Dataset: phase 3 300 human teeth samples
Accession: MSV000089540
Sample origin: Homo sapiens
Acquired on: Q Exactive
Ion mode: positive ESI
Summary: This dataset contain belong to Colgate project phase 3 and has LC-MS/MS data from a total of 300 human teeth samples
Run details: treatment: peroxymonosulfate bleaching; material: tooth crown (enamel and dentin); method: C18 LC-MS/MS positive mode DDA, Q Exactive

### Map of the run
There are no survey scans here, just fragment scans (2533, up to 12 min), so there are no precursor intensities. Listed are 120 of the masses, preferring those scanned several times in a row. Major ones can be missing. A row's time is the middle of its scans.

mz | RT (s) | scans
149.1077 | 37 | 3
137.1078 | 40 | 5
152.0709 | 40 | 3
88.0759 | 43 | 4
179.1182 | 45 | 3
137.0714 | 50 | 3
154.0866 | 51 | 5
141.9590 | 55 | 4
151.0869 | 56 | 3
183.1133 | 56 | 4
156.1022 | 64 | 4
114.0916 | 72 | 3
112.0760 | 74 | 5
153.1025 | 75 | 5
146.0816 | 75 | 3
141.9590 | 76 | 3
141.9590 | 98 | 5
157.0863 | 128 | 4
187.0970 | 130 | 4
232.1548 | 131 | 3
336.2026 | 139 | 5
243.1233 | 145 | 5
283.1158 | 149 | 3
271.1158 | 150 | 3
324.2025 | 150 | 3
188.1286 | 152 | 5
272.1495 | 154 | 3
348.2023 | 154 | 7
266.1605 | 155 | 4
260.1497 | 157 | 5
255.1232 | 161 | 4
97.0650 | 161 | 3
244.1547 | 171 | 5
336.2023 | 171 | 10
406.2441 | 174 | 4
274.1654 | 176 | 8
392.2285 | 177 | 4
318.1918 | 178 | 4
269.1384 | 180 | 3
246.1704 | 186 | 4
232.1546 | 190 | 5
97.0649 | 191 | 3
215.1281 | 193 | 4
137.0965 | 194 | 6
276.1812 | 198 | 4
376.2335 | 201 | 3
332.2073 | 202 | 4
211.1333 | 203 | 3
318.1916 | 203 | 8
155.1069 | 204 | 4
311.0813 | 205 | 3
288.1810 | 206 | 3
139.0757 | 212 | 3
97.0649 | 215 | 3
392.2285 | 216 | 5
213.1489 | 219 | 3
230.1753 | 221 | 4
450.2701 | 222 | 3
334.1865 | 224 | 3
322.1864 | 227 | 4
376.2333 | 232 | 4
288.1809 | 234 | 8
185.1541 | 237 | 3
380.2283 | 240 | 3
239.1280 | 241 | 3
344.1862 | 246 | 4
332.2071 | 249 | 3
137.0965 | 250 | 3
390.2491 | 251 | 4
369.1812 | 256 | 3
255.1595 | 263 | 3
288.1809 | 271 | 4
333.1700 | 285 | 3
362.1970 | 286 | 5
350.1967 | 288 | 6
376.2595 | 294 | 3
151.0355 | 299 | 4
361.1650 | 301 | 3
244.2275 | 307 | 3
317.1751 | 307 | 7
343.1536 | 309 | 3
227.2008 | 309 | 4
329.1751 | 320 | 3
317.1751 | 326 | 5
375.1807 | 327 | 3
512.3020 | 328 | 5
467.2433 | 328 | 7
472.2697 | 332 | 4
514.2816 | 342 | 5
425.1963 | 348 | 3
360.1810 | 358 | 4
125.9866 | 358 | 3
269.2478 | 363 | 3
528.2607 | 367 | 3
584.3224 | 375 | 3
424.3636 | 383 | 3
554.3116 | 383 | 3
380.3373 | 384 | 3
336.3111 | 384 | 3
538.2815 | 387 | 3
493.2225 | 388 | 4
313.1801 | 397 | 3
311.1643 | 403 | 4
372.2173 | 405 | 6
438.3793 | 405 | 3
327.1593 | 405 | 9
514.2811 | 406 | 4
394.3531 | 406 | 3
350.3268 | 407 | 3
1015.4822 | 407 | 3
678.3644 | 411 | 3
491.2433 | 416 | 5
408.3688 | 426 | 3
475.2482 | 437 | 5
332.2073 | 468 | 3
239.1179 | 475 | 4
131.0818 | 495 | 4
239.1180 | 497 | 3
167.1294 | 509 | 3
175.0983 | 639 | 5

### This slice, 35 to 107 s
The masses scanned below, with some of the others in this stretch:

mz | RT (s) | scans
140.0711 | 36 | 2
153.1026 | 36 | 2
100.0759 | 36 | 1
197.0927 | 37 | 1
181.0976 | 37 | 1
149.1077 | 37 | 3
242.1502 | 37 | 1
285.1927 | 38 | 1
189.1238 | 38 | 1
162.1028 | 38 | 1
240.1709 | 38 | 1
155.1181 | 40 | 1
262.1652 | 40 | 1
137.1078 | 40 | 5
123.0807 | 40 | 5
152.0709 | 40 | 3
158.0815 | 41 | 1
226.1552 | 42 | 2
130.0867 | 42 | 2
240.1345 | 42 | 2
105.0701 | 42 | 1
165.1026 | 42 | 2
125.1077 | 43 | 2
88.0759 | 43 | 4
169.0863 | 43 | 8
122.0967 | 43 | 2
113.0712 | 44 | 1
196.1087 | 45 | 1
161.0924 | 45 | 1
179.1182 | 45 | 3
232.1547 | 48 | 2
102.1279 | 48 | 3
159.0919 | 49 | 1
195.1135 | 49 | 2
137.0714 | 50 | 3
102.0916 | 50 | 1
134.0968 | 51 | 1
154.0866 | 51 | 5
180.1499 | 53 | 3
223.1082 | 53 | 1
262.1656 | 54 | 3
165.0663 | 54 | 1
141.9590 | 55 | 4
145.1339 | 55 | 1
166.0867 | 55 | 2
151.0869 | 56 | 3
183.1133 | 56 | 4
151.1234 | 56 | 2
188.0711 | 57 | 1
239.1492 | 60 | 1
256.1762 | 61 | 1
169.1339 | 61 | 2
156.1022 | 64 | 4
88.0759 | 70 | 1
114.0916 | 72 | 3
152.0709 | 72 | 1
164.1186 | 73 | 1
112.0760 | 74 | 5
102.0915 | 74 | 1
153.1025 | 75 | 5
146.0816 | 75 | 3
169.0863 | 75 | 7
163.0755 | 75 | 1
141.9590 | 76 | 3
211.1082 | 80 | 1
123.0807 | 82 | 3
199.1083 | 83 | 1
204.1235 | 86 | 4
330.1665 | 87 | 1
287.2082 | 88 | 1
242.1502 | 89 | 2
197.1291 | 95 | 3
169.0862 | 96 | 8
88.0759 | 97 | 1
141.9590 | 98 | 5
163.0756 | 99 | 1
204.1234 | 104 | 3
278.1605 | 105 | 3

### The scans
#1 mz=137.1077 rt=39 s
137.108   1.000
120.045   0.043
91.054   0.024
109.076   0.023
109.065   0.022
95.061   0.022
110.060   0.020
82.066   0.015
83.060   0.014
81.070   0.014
Likely formula C8H12N2 ([M+H]+, ion C8H13N2+).
Peaks: 137.108 precursor; 109.076 C6H9N2+; 95.061 C5H7N2+; 91.054 C7H7+; 83.060 C4H7N2+; 82.066 C5H8N+; 81.070 C6H9+
Ranked candidates: Milameline, CON=CC1=CCCN(C)C1 as [M+H-H2O]+, p=0.12; 2,3,4,6,7,8-hexahydrocinnoline, C1=C2CCNN=C2CCC1 as [M+H]+, p=0.08; 4,5,6,7-tetrahydroindol-1-amine, Nn1ccc2c1CCCC2 as [M+H]+, p=0.05; none of these, p=0.75

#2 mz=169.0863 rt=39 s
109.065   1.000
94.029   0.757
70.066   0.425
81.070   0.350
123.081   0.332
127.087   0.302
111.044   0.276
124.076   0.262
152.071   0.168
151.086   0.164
Losses from the precursor: C2H4O2 to 109.065. Fragments with one fitting formula: 127.087 C6H11N2O+, 124.076 C7H10NO+, 111.044 C6H7O2+, 109.065 C7H9O+, 94.029 C5H4NO+, 81.070 C6H9+.

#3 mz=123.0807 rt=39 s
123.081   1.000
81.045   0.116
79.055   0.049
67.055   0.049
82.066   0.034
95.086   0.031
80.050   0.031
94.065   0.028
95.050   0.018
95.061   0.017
Likely formula C8H10O ([M+H]+, ion C8H11O+).

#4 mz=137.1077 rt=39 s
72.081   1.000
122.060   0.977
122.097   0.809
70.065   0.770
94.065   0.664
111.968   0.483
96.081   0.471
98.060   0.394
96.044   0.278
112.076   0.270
Best ion formula, uncertain: C8H13N2+.
Peaks: 96.081 C6H10N+; 94.065 C6H8N+; 72.081 C4H10N+; 70.065 C4H8N+

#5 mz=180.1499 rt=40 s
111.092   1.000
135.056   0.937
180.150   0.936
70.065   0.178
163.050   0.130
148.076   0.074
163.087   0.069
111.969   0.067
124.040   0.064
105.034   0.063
Best ion formula, uncertain: C10H18N3+.
Peaks: 180.150 precursor; 111.092 C6H11N2+; 70.065 C4H8N+

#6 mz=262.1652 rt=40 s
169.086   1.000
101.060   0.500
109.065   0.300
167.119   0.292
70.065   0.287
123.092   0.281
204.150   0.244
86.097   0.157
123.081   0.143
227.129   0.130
Best ion formula, uncertain: C12H24NO5+.
Peaks: 227.129 C12H19O4+; 169.086 C9H13O3+; 109.065 C7H9O+; 101.060 C5H9O2+

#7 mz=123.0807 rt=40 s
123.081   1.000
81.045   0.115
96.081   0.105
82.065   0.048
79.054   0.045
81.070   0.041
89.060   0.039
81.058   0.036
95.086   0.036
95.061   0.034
Ion formula C8H11O+; adduct and structure open. This scan alone may not settle the call.

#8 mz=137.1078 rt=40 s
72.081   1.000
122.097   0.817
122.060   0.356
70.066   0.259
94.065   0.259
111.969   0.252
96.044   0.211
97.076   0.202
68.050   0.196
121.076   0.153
Best ion formula, uncertain: C8H13N2+.
Peaks: 121.076 C7H9N2+; 97.076 C5H9N2+; 94.065 C6H8N+; 72.081 C4H10N+; 70.066 C4H8N+; 68.050 C4H6N+

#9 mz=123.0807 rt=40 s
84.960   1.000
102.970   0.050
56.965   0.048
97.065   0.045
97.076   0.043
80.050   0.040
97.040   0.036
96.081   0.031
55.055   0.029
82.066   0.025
Ion formula C8H11O+; adduct and structure open. This scan alone may not settle the call. Some main peaks are unassigned, so the spectrum may be mixed.

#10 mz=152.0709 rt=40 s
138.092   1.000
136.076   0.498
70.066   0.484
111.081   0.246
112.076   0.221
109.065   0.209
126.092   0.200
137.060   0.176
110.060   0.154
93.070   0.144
Best ion formula, uncertain: C8H10NO2+.

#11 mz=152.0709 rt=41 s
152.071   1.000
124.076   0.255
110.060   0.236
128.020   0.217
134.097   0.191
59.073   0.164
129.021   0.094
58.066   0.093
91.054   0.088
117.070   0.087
Ion formula C8H10NO2+; adduct and structure open.

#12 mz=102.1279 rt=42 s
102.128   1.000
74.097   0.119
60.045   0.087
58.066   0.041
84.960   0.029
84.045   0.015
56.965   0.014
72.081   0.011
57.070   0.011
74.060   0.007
Best ion formula, uncertain: C6H16N+.
Peaks: 102.128 precursor; 74.097 C4H12N+; 72.081 C4H10N+; 58.066 C3H8N+; 57.070 C4H9+
Ranked candidates for C6H15N [M+H]+: Triethylamine, CCN(CC)CC, p=0.39; none of these, p=0.61

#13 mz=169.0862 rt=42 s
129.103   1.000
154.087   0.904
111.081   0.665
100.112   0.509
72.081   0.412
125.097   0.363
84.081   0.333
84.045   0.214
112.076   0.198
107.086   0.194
Losses from the precursor: CO2 to 125.097. Fragments with one fitting formula: 125.097 C8H13O+, 112.076 C6H10NO+, 111.081 C7H11O+, 107.086 C8H11+.

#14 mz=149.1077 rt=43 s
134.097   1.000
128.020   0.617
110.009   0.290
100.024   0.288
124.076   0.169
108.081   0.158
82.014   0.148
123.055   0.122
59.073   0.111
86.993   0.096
Ion formula C9H13N2+; adduct and structure open. This scan alone may not settle the call. Some main peaks are unassigned, so the spectrum may be mixed.

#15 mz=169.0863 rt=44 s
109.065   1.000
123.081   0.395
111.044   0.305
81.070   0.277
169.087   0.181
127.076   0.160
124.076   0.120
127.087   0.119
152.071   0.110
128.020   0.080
Likely formula C9H12O3 ([M+H]+, ion C9H13O3+).
Peaks: 169.087 precursor; 127.076 C7H11O2+; 111.044 C6H7O2+; 109.065 C7H9O+; 81.070 C6H9+
Ranked candidates for C9H12O3 [M+H]+: 3-methyl-2-(3-oxobutyl)-2H-furan-5-one, CC(=O)CCC1OC(=O)C=C1C, p=0.08; 3,5-dimethyl-5-(2-oxopropyl)furan-2-one, CC(=O)CC1(C)C=C(C)C(=O)O1, p=0.05; CC(=O)CCC1=C(C)COC1=O (in silico), p=0.04; none of these, p=0.83

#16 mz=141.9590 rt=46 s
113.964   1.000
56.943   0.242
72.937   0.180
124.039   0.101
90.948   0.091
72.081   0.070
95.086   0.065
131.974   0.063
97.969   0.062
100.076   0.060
Likely iron adduct ion: FeC3H4NO2+.

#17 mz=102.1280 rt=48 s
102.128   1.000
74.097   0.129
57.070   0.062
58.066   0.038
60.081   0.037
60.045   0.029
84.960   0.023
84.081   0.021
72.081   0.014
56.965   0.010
Tentatively Triethylamine, CCN(CC)CC (C6H15N, [M+H]+). Likely class: Organonitrogen compounds.
Peaks: 102.128 precursor; 74.097 C4H12N+; 72.081 C4H10N+; 60.081 C3H10N+; 58.066 C3H8N+; 57.070 C4H9+
Ranked candidates for C6H15N [M+H]+: Triethylamine, CCN(CC)CC, p=0.67; N,N-dimethylbutylamine, CCCCN(C)C, p=0.03; none of these, p=0.30

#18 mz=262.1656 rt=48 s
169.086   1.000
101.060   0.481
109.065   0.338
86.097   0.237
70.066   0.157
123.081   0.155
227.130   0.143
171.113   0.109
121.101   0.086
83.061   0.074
Best ion formula, uncertain: C12H24NO5+.
Peaks: 169.086 C9H13O3+; 121.101 C9H13+; 109.065 C7H9O+; 101.060 C5H9O2+

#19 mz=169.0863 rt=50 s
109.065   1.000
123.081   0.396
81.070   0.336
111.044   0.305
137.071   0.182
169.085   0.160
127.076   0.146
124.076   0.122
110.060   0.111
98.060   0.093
Likely formula C9H12O3 ([M+H]+, ion C9H13O3+).
Peaks: 169.085 precursor; 127.076 C7H11O2+; 111.044 C6H7O2+; 109.065 C7H9O+; 81.070 C6H9+
Ranked candidates for C9H12O3 [M+H]+: 3-methyl-2-(3-oxobutyl)-2H-furan-5-one, CC(=O)CCC1OC(=O)C=C1C, p=0.08; 3,5-dimethyl-5-(2-oxopropyl)furan-2-one, CC(=O)CC1(C)C=C(C)C(=O)O1, p=0.05; CC(=O)CCC1=C(C)COC1=O (in silico), p=0.04; none of these, p=0.83

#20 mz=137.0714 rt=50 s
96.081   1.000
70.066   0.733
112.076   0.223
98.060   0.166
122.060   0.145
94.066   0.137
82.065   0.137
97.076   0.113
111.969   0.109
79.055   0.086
Best ion formula, uncertain: C7H9N2O+.

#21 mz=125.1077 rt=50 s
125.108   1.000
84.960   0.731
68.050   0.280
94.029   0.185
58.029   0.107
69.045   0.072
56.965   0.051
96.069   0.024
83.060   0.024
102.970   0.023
Best ion formula, uncertain: C7H13N2+. This scan alone may not settle the call.

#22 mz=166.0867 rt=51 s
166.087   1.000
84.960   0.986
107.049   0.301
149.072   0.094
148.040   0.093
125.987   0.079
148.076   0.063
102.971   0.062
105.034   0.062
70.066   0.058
Ion formula C9H12NO2+; adduct and structure open. Possibly formed in the source.

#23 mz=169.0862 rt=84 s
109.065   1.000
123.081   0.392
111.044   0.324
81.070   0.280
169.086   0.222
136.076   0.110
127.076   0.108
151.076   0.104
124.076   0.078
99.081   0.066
Ion formula C9H13O3+; adduct and structure open.
Peaks: 169.086 precursor; 151.076 C9H11O2+; 127.076 C7H11O2+; 111.044 C6H7O2+; 109.065 C7H9O+; 99.081 C6H11O+; 81.070 C6H9+

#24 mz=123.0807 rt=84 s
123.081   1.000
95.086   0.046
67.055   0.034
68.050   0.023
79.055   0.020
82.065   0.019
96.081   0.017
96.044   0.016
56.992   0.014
Ion formula C8H11O+; adduct and structure open.
Peaks: 95.086 C7H11+; 79.055 C6H7+; 67.055 C5H7+
Ranked candidates for C8H10O [M+H]+: 3-cyclopent-3-en-1-ylprop-2-enal, O=CC=CC1CC=CC1, p=0.04; bicyclo[2.2.1]hept-2-ene-2-carbaldehyde, O=CC1=CC2CCC1C2, p=0.04; 4,4-dimethylcyclohex-2-yn-1-one, CC1(C)C#CC(=O)CC1, p=0.04; 2-ethenylcyclopent-3-ene-1-carbaldehyde, C=CC1C=CCC1C=O, p=0.04; none of these, p=0.84

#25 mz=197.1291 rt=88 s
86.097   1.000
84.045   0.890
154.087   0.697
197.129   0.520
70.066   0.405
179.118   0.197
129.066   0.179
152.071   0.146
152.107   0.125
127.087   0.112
Ion formula C10H17N2O2+; adduct and structure open.
Peaks: 197.129 precursor; 179.118 C10H15N2O+; 154.087 C8H12NO2+; 152.107 C9H14NO+; 152.071 C8H10NO2+; 129.066 C5H9N2O2+; 127.087 C6H11N2O+; 86.097 C5H12N+; 84.045 C4H6NO+; 70.066 C4H8N+

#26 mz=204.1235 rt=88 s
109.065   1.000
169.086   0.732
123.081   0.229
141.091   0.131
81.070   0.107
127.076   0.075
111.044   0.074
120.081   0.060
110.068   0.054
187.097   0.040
Ion formula C9H18NO4+; adduct and structure open. Likely class: Lactones.
Peaks: 169.086 C9H13O3+; 141.091 C8H13O2+; 127.076 C7H11O2+; 111.044 C6H7O2+; 109.065 C7H9O+; 81.070 C6H9+

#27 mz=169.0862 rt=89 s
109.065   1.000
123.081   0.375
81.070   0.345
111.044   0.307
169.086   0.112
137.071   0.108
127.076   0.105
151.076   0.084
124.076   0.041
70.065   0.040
Ion formula C9H13O3+; adduct and structure open.
Peaks: 169.086 precursor; 151.076 C9H11O2+; 127.076 C7H11O2+; 111.044 C6H7O2+; 109.065 C7H9O+; 81.070 C6H9+

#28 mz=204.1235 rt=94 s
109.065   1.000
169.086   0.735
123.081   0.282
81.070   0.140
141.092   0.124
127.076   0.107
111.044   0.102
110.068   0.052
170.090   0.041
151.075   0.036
Ion formula C9H18NO4+; adduct and structure open. Likely class: Lactones.
Peaks: 169.086 C9H13O3+; 141.092 C8H13O2+; 127.076 C7H11O2+; 111.044 C6H7O2+; 109.065 C7H9O+; 81.070 C6H9+

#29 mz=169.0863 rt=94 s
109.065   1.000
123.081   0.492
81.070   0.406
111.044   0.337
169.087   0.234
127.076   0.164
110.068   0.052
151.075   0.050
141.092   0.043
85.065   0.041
Ion formula C9H13O3+; adduct and structure open.
Peaks: 169.087 precursor; 151.075 C9H11O2+; 141.092 C8H13O2+; 127.076 C7H11O2+; 111.044 C6H7O2+; 109.065 C7H9O+; 85.065 C5H9O+; 81.070 C6H9+

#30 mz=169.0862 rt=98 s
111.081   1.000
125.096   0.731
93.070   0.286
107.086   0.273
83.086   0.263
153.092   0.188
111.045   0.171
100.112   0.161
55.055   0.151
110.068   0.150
Ion formula C9H13O3+; adduct and structure open.
Peaks: 125.096 C8H13O+; 111.081 C7H11O+; 111.045 C6H7O2+; 107.086 C8H11+; 93.070 C7H9+; 83.086 C6H11+; 55.055 C4H7+

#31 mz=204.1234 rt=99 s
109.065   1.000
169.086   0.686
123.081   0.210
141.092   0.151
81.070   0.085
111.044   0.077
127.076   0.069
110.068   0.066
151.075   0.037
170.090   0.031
Ion formula C9H18NO4+; adduct and structure open. Likely class: Lactones.
Peaks: 169.086 C9H13O3+; 141.092 C8H13O2+; 127.076 C7H11O2+; 111.044 C6H7O2+; 109.065 C7H9O+; 81.070 C6H9+

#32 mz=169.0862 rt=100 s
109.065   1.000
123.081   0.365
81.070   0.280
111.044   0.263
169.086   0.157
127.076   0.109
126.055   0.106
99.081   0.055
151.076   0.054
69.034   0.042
Ion formula C9H13O3+; adduct and structure open.
Peaks: 169.086 precursor; 151.076 C9H11O2+; 127.076 C7H11O2+; 111.044 C6H7O2+; 109.065 C7H9O+; 99.081 C6H11O+; 81.070 C6H9+; 69.034 C4H5O+

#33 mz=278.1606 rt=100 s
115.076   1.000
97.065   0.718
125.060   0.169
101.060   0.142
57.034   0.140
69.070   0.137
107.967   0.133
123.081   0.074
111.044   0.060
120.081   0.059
Likely formula C12H20O6 ([M+NH4]+, ion C12H24NO6+).
Peaks: 125.060 C7H9O2+; 115.076 C6H11O2+; 111.044 C6H7O2+; 101.060 C5H9O2+; 97.065 C6H9O+; 69.070 C5H9+; 57.034 C3H5O+

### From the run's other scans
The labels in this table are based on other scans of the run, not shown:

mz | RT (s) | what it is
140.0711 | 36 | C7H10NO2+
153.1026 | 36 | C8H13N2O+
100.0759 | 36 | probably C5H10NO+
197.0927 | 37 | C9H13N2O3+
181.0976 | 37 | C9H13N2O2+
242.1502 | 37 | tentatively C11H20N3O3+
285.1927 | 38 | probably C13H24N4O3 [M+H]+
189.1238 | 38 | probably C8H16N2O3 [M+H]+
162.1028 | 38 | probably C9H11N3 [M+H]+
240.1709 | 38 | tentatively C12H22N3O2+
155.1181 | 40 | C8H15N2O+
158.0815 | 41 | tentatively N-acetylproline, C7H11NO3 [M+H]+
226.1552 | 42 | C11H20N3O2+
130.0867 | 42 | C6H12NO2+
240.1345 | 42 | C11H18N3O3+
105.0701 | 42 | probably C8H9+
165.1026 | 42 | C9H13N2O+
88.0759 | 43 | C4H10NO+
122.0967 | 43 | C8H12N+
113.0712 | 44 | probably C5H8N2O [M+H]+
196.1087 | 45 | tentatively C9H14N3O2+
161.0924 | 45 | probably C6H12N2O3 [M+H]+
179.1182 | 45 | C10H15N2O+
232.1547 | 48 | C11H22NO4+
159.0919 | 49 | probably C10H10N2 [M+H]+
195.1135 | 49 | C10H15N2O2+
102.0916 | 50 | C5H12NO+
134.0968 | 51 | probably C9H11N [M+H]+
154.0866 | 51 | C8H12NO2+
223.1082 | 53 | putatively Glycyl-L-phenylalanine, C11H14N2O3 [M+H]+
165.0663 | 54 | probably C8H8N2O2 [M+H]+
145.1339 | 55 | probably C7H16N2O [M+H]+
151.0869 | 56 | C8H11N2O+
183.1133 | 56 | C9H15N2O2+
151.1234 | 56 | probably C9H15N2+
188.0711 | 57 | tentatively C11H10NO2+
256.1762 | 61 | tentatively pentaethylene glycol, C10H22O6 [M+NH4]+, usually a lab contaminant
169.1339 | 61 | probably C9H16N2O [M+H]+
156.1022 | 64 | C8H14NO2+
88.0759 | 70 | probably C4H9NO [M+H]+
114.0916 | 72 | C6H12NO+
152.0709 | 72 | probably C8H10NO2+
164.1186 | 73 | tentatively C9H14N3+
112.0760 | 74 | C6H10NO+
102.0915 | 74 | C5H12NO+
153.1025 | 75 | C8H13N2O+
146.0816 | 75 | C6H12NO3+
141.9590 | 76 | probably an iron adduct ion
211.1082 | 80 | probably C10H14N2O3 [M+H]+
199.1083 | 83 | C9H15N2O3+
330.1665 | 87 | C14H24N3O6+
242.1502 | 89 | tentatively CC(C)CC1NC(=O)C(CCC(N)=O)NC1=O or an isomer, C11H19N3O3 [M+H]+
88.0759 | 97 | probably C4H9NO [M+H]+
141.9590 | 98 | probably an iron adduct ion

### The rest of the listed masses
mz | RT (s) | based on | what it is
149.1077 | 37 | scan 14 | probably C9H13N2+ (the spectrum may be mixed)
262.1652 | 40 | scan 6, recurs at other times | tentatively C12H24NO5+ (perhaps background, or a peak's tail)
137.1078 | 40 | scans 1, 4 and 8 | probably C8H12N2 [M+H]+
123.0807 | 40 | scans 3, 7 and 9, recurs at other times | probably C8H10O [M+H]+ (perhaps background, or a peak's tail)
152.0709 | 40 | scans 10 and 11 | tentatively C8H10NO2+
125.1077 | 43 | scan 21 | tentatively C7H13N2+
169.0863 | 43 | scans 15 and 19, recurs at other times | probably C9H12O3 [M+H]+ (perhaps background, or a peak's tail)
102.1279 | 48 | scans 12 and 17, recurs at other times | tentatively Triethylamine, C6H15N [M+H]+, usually a lab contaminant (perhaps background, or a peak's tail)
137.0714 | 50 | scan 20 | tentatively C7H9N2O+
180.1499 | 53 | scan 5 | tentatively C10H18N3+
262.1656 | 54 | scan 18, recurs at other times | tentatively C12H24NO5+ (perhaps background, or a peak's tail)
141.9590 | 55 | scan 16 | probably an iron adduct ion
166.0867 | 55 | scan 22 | probably C9H12NO2+
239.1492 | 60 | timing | probably [M+H]+ of the molecule that gives 256.1762 (tentatively pentaethylene glycol), usually a lab contaminant
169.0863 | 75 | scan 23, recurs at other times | C9H13O3+ (perhaps background, or a peak's tail)
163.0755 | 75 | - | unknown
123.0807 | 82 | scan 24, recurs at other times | C8H11O+ (perhaps background, or a peak's tail)
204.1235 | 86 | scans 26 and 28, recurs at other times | C9H18NO4+ (perhaps background, or a peak's tail)
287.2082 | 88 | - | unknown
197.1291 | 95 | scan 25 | C10H17N2O2+
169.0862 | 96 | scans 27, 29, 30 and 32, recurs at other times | C9H13O3+ (perhaps background, or a peak's tail)
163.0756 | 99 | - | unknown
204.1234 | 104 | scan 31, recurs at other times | C9H18NO4+ (perhaps background, or a peak's tail)
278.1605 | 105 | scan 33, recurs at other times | probably C12H20O6 [M+NH4]+ (perhaps background, or a peak's tail)

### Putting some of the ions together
- At 61 s, 2 masses probably come from one molecule, tentatively pentaethylene glycol (C10H22O6), usually a lab contaminant: 256.1762 [M+NH4]+ and 239.1492 [M+H]+.